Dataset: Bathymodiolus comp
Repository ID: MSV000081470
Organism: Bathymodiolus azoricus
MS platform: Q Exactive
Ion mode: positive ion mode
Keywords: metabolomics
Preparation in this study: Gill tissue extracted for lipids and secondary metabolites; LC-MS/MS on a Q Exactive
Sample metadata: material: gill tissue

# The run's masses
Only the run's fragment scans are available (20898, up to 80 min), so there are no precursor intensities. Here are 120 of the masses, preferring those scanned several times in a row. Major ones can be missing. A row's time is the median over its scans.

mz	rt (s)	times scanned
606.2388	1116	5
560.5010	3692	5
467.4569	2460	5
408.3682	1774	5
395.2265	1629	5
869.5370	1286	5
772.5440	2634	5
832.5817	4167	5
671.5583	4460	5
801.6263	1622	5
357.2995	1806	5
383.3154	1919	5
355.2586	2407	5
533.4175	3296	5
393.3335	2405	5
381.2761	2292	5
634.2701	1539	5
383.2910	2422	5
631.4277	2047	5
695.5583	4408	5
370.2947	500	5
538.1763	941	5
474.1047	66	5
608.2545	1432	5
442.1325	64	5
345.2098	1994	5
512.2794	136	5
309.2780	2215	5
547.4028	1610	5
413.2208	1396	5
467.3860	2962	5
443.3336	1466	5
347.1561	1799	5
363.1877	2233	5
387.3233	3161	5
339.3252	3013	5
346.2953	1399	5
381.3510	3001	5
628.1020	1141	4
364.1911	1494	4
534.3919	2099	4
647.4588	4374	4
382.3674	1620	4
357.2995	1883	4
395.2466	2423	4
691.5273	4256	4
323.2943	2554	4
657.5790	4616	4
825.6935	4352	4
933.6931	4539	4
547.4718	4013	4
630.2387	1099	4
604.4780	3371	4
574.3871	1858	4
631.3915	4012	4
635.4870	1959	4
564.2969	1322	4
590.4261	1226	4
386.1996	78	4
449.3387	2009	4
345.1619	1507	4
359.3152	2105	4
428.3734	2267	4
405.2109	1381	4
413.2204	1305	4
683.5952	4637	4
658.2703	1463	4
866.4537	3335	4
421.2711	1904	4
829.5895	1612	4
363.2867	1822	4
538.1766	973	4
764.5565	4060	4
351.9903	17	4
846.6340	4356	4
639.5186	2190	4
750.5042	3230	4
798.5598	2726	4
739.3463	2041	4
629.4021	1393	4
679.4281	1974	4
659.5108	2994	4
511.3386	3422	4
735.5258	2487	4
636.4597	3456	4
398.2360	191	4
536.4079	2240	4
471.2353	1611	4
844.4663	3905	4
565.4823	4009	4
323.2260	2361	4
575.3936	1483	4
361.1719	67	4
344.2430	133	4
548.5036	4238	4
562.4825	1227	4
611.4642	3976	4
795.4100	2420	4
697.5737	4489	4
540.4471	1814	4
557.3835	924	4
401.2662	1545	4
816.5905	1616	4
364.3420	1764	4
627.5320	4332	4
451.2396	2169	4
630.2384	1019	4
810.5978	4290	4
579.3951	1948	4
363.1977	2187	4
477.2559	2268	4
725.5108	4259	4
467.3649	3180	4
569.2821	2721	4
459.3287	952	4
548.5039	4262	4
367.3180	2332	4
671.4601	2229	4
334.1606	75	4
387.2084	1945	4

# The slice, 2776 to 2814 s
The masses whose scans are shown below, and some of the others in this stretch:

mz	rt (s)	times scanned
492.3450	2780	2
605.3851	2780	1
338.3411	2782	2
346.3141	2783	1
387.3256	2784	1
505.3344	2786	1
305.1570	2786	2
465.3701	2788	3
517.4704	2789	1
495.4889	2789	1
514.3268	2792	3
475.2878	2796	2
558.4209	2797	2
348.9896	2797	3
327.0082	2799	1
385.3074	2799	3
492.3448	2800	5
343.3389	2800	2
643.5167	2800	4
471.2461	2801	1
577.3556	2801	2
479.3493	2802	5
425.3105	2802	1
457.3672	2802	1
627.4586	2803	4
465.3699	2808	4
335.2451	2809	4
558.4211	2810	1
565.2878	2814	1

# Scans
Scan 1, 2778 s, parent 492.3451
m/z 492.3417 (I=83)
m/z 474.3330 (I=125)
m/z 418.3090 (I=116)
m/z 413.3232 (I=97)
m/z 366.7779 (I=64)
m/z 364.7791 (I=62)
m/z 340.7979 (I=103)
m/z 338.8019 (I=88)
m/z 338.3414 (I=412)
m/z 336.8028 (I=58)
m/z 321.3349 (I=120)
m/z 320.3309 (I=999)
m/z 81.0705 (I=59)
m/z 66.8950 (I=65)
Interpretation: Likely the lipid LPE O-20:2 (C25H50NO6P, [M+H]+).
Peak formulas, by exact mass:
  492.3417 C25H51NO6P+ (precursor)
  418.3090 C22H45NO4P+
  338.3414 C22H44NO+
  320.3309 C22H42N+
  81.0705 C6H9+

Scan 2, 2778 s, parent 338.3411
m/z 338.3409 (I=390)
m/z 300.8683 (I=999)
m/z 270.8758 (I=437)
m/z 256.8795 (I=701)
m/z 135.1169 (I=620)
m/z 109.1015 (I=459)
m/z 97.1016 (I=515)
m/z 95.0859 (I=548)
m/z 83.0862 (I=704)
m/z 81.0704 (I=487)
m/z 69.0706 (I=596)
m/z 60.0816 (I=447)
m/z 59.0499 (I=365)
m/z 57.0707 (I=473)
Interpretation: The ion is C22H44NO+. Possibly formed in the source.
Peak formulas, by exact mass:
  338.3409 C22H44NO+ (precursor)
  135.1169 C10H15+
  109.1015 C8H13+
  97.1016 C7H13+
  95.0859 C7H11+
  83.0862 C6H11+
  81.0704 C6H9+
  69.0706 C5H9+
  60.0816 C3H10N+
  59.0499 C3H7O+
  57.0707 C4H9+

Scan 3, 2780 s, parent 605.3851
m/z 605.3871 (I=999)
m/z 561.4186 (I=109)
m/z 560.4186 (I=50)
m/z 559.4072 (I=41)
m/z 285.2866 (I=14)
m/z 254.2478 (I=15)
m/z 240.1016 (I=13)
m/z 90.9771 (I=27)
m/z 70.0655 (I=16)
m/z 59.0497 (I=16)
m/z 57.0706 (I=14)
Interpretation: By mass alone: 70.0655 C4H8N+, 59.0497 C3H7O+, 57.0706 C4H9+. No confident formula. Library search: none.

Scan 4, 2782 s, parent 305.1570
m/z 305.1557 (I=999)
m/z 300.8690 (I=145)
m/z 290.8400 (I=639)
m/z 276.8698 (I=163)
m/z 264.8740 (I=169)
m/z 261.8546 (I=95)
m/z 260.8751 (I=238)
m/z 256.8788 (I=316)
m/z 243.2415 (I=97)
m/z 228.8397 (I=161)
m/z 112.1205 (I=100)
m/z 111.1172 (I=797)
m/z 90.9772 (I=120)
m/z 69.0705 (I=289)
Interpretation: By mass alone: 111.1172 C8H15+, 69.0705 C5H9+. No confident formula. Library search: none.

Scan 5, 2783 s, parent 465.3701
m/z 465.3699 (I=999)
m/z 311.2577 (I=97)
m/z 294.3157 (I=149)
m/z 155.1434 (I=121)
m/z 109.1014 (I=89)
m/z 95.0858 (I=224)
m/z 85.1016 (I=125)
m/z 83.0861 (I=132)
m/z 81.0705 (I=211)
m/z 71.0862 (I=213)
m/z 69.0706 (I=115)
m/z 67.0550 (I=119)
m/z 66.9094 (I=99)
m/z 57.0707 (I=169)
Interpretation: By mass alone: 155.1434 C10H19O+, 109.1014 C8H13+, 95.0858 C7H11+, 85.1016 C6H13+, 83.0861 C6H11+, 81.0705 C6H9+, 71.0862 C5H11+, 69.0706 C5H9+, 67.0550 C5H7+. Candidate ion formulas, none certain: C27H49N2O4+ 0.13. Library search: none.

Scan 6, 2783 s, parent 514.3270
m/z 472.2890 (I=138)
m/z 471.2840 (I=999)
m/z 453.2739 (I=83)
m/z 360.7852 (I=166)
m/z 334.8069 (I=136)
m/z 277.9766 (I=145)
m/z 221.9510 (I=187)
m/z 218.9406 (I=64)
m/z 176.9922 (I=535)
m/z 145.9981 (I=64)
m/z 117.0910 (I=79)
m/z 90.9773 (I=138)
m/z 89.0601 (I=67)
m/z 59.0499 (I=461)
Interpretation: Tentatively the lipid LPE O-20:2 (C25H50NO6P, [M+Na]+).
Peak formulas, by exact mass:
  471.2840 C23H45NaO6P+
  453.2739 C23H43NaO5P+
  176.9922 C3H7NaO5P+
  145.9981 C2H6NNaO3P+
  117.0910 C6H13O2+
  59.0499 C3H7O+

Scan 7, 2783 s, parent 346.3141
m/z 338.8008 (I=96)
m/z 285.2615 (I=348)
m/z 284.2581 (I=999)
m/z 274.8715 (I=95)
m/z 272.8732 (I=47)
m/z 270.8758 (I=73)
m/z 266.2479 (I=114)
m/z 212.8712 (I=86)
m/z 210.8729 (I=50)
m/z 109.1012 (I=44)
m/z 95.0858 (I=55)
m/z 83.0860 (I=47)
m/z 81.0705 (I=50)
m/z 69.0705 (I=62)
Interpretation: By mass alone: 95.0858 C7H11+, 81.0705 C6H9+, 69.0705 C5H9+. No confident formula. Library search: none.

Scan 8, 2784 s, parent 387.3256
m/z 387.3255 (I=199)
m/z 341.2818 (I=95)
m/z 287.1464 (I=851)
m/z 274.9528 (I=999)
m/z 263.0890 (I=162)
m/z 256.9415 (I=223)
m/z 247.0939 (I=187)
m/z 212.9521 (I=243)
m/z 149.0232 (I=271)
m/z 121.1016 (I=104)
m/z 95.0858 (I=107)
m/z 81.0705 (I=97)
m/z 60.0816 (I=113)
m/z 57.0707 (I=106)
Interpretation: By mass alone: 121.1016 C9H13+, 95.0858 C7H11+, 81.0705 C6H9+, 60.0816 C3H10N+, 57.0707 C4H9+. No confident formula. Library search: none.

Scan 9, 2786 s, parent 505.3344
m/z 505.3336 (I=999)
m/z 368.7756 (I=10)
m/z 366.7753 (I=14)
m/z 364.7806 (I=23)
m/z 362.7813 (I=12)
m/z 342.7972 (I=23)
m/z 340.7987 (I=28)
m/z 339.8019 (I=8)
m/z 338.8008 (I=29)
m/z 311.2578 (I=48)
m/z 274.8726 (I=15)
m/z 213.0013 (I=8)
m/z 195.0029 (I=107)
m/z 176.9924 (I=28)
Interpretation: The ion is C24H50NaO9+. Another ion of the same compound would help confirm this.

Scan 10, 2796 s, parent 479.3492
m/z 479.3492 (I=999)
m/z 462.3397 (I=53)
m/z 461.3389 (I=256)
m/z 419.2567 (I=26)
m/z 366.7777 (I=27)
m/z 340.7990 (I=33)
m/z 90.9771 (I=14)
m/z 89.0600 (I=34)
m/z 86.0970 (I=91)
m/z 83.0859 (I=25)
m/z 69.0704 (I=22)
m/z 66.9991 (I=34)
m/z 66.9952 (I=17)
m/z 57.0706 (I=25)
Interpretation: Precursor loses H2O to 461.3389. By mass alone: 89.0600 C4H9O2+, 86.0970 C5H12N+, 83.0859 C6H11+, 69.0704 C5H9+, 57.0706 C4H9+. Commonly read as 86.0970 (leucine or isoleucine immonium), though other structures fit. Candidate ion formulas, none certain: C27H47N2O5+ 0.28. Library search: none.

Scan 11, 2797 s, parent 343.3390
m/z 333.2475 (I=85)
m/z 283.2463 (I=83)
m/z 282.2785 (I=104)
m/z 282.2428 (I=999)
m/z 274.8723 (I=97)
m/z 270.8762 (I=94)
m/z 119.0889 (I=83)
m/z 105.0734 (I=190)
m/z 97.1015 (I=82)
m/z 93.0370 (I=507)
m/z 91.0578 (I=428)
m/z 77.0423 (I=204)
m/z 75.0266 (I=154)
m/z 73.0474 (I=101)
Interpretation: By mass alone: 97.1015 C7H13+. No confident formula. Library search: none.

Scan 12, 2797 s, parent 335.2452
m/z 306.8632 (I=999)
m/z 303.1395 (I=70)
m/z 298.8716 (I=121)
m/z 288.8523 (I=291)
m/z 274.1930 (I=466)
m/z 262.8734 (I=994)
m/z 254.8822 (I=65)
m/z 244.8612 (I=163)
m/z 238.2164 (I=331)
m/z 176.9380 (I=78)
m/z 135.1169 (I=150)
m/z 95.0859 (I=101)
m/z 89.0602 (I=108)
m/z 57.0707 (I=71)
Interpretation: By mass alone: 135.1169 C10H15+, 95.0859 C7H11+, 89.0602 C4H9O2+, 57.0707 C4H9+. No confident formula. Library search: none.

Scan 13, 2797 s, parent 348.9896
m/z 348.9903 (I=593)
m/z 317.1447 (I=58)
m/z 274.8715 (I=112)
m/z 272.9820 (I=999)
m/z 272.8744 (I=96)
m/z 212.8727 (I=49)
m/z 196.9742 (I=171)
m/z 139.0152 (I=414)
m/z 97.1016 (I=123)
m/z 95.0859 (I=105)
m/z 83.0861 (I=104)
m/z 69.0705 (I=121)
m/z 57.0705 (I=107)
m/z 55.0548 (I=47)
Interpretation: Likely Tris(1-chloro-2-propyl)phosphate, CC(CCl)OP(=O)(OC(C)CCl)OC(C)CCl or a close isomer (C9H18Cl3O4P, [M+Na]+). Likely class: Organic phosphoric acids and derivatives.
Peak formulas, by exact mass:
  348.9903 C9H18Cl3NaO4P+ (precursor)
  97.1016 C7H13+
  95.0859 C7H11+
  83.0861 C6H11+
  69.0705 C5H9+
  57.0705 C4H9+
  55.0548 C4H7+
Structure candidates for C9H18Cl3O4P [M+Na]+, most likely first:
  Tris(1-chloro-2-propyl)phosphate, CC(CCl)OP(=O)(OC(C)CCl)OC(C)CCl (0.25)
  bis(1-chloropropan-2-yl) 2-chloropropyl phosphate, CC(Cl)COP(=O)(OC(C)CCl)OC(C)CCl (0.06)
  Tris(2-chloropropyl) phosphate, CC(Cl)COP(=O)(OCC(C)Cl)OCC(C)Cl (0.06)
  Tris(3-chloropropyl) phosphate, O=P(OCCCCl)(OCCCCl)OCCCCl (0.05)
  not listed (0.58)

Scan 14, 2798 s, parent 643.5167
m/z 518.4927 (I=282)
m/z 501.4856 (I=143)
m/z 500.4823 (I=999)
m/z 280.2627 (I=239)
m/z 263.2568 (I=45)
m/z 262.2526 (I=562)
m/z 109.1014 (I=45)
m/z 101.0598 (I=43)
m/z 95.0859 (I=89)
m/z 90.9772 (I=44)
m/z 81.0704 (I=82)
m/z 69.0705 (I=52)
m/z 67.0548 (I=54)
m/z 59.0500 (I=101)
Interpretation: [M+H]+ of C36H71N2O5P; a weak lead is CCCCCCCCCC=CCCC=CC(O)C(COP(=O)(O)CCN)NC(=O)CCCCCCCCCCCCCCC or something close to it. Likely class: Sphingolipids.
Peak formulas, by exact mass:
  518.4927 C34H64NO2+
  500.4823 C34H62NO+
  262.2526 C18H32N+
  109.1014 C8H13+
  101.0598 C5H9O2+
  95.0859 C7H11+
  81.0704 C6H9+
  69.0705 C5H9+
  67.0548 C5H7+
  59.0500 C3H7O+
Structure candidates for C36H71N2O5P [M+H]+, most likely first:
  CCCCCCCCCC=CCCC=CC(O)C(COP(=O)(O)CCN)NC(=O)CCCCCCCCCCCCCCC (0.38)
  not listed (0.62)

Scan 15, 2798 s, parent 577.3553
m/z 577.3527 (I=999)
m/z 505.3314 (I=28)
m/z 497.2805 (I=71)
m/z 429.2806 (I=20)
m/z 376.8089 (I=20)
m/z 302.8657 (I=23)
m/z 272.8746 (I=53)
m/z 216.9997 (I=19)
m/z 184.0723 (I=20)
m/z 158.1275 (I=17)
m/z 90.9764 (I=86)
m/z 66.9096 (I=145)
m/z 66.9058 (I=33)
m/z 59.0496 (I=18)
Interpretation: By mass alone: 59.0496 C3H7O+. No confident formula. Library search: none.

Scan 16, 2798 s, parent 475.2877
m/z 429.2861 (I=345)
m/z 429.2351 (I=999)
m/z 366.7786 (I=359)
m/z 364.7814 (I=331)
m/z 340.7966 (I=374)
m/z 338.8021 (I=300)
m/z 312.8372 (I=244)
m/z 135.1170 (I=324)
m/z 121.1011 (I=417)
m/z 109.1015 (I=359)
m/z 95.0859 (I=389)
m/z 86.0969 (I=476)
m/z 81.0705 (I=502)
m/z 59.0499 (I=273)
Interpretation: By mass alone: 135.1170 C10H15+, 121.1011 C9H13+, 109.1015 C8H13+, 95.0859 C7H11+, 86.0969 C5H12N+, 81.0705 C6H9+, 59.0499 C3H7O+. Commonly read as 86.0969 (leucine or isoleucine immonium), though other structures fit. No confident formula. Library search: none.

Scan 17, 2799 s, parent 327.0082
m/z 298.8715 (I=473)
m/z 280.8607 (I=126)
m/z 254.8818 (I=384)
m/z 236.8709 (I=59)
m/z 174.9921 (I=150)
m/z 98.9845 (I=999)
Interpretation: Ion formula probably C9H19Cl3O4P+.

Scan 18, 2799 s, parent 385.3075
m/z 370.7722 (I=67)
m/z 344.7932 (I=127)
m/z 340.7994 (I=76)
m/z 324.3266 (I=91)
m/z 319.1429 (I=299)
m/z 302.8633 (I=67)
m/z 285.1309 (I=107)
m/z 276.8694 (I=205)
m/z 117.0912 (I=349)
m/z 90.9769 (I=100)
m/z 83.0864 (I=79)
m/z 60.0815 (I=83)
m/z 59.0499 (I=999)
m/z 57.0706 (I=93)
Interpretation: By mass alone: 117.0912 C6H13O2+, 83.0864 C6H11+, 60.0815 C3H10N+, 59.0499 C3H7O+, 57.0706 C4H9+. Candidate ion formulas, none certain: C21H41N2O4+ 0.12. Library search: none.

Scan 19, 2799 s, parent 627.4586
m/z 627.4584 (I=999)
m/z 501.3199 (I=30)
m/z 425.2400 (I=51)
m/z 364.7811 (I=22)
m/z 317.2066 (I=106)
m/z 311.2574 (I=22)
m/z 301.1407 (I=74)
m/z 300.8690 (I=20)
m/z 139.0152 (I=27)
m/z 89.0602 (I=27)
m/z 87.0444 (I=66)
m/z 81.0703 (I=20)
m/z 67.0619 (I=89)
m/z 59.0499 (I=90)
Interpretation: By mass alone: 89.0602 C4H9O2+, 87.0444 C4H7O2+, 81.0703 C6H9+, 59.0499 C3H7O+. Commonly read as 89.0602 (polyethylene glycol unit), though other structures fit. No confident formula. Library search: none.

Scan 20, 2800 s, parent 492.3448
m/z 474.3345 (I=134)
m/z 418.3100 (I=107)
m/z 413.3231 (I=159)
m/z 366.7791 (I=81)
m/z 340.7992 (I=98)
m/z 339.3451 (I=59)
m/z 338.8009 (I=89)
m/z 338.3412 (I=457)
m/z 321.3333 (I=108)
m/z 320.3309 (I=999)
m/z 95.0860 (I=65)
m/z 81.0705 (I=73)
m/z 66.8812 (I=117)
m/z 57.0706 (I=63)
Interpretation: Likely the lipid LPE O-20:2 (C25H50NO6P, [M+H]+).
Peak formulas, by exact mass:
  474.3345 C25H49NO5P+
  418.3100 C22H45NO4P+
  338.3412 C22H44NO+
  320.3309 C22H42N+
  95.0860 C7H11+
  81.0705 C6H9+
  57.0706 C4H9+

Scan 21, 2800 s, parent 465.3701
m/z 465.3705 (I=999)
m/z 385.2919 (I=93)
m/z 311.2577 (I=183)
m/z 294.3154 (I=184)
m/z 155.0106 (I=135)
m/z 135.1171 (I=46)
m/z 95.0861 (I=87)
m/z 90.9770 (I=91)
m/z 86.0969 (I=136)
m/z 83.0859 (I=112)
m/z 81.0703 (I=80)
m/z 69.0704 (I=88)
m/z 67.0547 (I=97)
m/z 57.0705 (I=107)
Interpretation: By mass alone: 135.1171 C10H15+, 95.0861 C7H11+, 86.0969 C5H12N+, 83.0859 C6H11+, 81.0703 C6H9+, 69.0704 C5H9+, 67.0547 C5H7+, 57.0705 C4H9+. Commonly read as 86.0969 (leucine or isoleucine immonium), though other structures fit. No confident formula. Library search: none.

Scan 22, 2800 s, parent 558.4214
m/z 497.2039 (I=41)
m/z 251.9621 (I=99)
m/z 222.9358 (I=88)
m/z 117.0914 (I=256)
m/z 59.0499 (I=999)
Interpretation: [M+NH4]+ of C27H56O10; best candidate, uncertain: PPG (9), CC(O)COC(C)COC(C)COC(C)COC(C)COC(C)COC(C)COC(C)COC(C)CO. Likely class: Organooxygen compounds.
Peak formulas, by exact mass:
  117.0914 C6H13O2+
  59.0499 C3H7O+
Structure candidates for C27H56O10 [M+NH4]+, most likely first:
  PPG (9), CC(O)COC(C)COC(C)COC(C)COC(C)COC(C)COC(C)COC(C)COC(C)CO (0.57)
  not listed (0.43)

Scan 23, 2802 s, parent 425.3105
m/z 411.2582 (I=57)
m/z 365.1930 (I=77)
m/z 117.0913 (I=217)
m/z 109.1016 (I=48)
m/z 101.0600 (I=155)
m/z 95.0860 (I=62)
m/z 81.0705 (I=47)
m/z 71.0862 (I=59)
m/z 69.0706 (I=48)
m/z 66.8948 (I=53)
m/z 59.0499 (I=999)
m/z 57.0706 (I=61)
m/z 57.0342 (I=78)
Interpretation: Likely PPG (7), CC(O)COC(C)COC(C)COC(C)COC(C)COC(C)COC(C)CO or a close isomer (C21H44O8, [M+H]+). Likely class: Organooxygen compounds.
Peak formulas, by exact mass:
  117.0913 C6H13O2+
  109.1016 C8H13+
  101.0600 C5H9O2+
  95.0860 C7H11+
  81.0705 C6H9+
  71.0862 C5H11+
  69.0706 C5H9+
  59.0499 C3H7O+
  57.0706 C4H9+
  57.0342 C3H5O+
Structure candidates for C21H44O8 [M+H]+, most likely first:
  PPG (7), CC(O)COC(C)COC(C)COC(C)COC(C)COC(C)COC(C)CO (0.26)
  CC(O)COCC(C)OCC(C)OCC(C)OCC(C)OCC(C)OCC(C)O (0.06)
  not listed (0.68)

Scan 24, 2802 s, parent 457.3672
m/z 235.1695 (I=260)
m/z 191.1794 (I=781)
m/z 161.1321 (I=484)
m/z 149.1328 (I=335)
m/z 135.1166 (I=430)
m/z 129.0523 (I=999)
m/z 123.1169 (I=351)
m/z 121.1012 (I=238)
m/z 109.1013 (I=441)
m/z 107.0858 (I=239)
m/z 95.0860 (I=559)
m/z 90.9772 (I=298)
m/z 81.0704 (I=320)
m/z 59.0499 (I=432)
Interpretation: Ion C30H49O3+, likely [M+H]+ of C30H48O3; structure open. Likely class: Prenol lipids.
Peak formulas, by exact mass:
  235.1695 C15H23O2+
  191.1794 C14H23+
  161.1321 C12H17+
  149.1328 C11H17+
  135.1166 C10H15+
  123.1169 C9H15+
  121.1012 C9H13+
  109.1013 C8H13+
  107.0858 C8H11+
  95.0860 C7H11+
  81.0704 C6H9+
  59.0499 C3H7O+
Structure candidates for C30H48O3 [M+H]+, most likely first:
  Oleanolic acid, CC1(C)CCC2(C(=O)O)CCC3(C)C(=CCC4C5(C)CCC(O)C(C)(C)C5CCC43C)C2C1 (0.13)
  Dulcioic acid, CC1C(C(=O)O)CCC2(C)CCC3(C)C(=CCC4C5(C)CCC(O)C(C)(C)C5CCC43C)C12 (0.06)
  Oleanolic Acid (Caryophyllin), CC1(C)CC(C(=O)O)C2CCC3(C)C(=CCC4C5(C)CCC(O)C(C)(C)C5CCC43C)C2C1 (0.06)
  Katonic acid, CC1(C(=O)O)CCC2(C)CCC3(C)C(=CCC4C5(C)CCC(O)C(C)(C)C5CCC43C)C2C1 (0.05)
  Ursolic acid (Malol), CC1CC(C(=O)O)C2CCC3(C)C(=CCC4C5(C)CCC(O)C(C)(C)C5CCC43C)C2C1C (0.05)
  not listed (0.65)

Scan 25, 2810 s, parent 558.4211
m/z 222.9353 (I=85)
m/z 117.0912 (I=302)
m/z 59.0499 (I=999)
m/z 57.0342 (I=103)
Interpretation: [M+NH4]+ of C27H56O10; best candidate, uncertain: PPG (9), CC(O)COC(C)COC(C)COC(C)COC(C)COC(C)COC(C)COC(C)COC(C)CO. Likely class: Organooxygen compounds.
Peak formulas, by exact mass:
  117.0912 C6H13O2+
  59.0499 C3H7O+
  57.0342 C3H5O+
Structure candidates for C27H56O10 [M+NH4]+, most likely first:
  PPG (9), CC(O)COC(C)COC(C)COC(C)COC(C)COC(C)COC(C)COC(C)COC(C)CO (0.57)
  not listed (0.43)

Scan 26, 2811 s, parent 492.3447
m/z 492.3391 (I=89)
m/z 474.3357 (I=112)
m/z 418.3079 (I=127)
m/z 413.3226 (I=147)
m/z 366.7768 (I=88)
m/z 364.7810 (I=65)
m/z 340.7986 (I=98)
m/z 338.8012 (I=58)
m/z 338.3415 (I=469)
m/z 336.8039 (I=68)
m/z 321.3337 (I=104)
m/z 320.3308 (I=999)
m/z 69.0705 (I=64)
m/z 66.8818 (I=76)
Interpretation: Likely the lipid LPE O-20:2 (C25H50NO6P, [M+H]+).
Peak formulas, by exact mass:
  474.3357 C25H49NO5P+
  418.3079 C22H45NO4P+
  338.3415 C22H44NO+
  320.3308 C22H42N+
  69.0705 C5H9+

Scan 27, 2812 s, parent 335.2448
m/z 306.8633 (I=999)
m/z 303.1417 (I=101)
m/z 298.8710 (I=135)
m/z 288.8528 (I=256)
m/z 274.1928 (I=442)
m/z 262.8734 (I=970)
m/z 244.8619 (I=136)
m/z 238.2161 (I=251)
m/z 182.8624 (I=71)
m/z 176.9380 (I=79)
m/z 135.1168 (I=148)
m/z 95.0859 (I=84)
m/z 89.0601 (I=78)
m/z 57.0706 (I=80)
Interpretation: By mass alone: 135.1168 C10H15+, 95.0859 C7H11+, 89.0601 C4H9O2+, 57.0706 C4H9+. No confident formula. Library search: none.

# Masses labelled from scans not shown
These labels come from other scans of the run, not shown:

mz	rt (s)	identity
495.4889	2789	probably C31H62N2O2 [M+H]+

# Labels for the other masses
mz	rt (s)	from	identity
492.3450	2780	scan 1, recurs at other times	likely LPE O-20:2, C25H50NO6P [M+H]+ (perhaps background, or a peak's tail)
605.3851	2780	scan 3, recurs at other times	unassigned (perhaps background, or a peak's tail)
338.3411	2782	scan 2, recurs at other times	C22H44NO+ (perhaps background, or a peak's tail)
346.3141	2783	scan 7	unassigned
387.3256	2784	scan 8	unassigned
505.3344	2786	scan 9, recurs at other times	probably C24H50NaO9+ (perhaps background, or a peak's tail)
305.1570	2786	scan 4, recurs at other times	unassigned (perhaps background, or a peak's tail)
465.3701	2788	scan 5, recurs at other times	unassigned (perhaps background, or a peak's tail)
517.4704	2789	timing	probably [M+Na]+ of the molecule that gives 495.4889 (C31H62N2O2)
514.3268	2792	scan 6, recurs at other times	tentatively LPE O-20:2, C25H50NO6P [M+Na]+ (perhaps background, or a peak's tail)
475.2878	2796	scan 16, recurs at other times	unassigned (perhaps background, or a peak's tail)
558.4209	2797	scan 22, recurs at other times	tentatively PPG (9), C27H56O10 [M+NH4]+, usually a lab contaminant (perhaps background, or a peak's tail)
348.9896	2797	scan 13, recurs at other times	likely Tris(1-chloro-2-propyl)phosphate or an isomer, C9H18Cl3O4P [M+Na]+, usually a lab contaminant (perhaps background, or a peak's tail)
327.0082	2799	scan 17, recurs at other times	tentatively C9H19Cl3O4P+ (perhaps background, or a peak's tail)
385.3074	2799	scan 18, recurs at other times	unassigned (perhaps background, or a peak's tail)
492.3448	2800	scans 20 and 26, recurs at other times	likely LPE O-20:2, C25H50NO6P [M+H]+ (perhaps background, or a peak's tail)
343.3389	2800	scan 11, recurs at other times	unassigned (perhaps background, or a peak's tail)
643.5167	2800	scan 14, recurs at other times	tentatively CCCCCCCCCC=CCCC=CC(O)C(COP(=O)(O)CCN)NC(=O)CCCCCCCCCCCCCCC or an isomer, C36H71N2O5P [M+H]+ (perhaps background, or a peak's tail)
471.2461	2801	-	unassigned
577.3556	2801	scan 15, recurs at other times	unassigned (perhaps background, or a peak's tail)
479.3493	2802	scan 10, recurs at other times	unassigned (perhaps background, or a peak's tail)
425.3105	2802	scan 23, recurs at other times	likely PPG (7) or an isomer, C21H44O8 [M+H]+, usually a lab contaminant (perhaps background, or a peak's tail)
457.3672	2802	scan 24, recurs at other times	probably C30H48O3 [M+H]+ (perhaps background, or a peak's tail)
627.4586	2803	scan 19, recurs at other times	unassigned (perhaps background, or a peak's tail)
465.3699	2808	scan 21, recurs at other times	unassigned (perhaps background, or a peak's tail)
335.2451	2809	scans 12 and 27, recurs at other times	unassigned (perhaps background, or a peak's tail)
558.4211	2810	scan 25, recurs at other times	tentatively PPG (9), C27H56O10 [M+NH4]+, usually a lab contaminant (perhaps background, or a peak's tail)
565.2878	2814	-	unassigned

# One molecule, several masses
- At 2789 s, 2 masses probably come from one molecule, C31H62N2O2: 495.4889 [M+H]+ and 517.4704 [M+Na]+.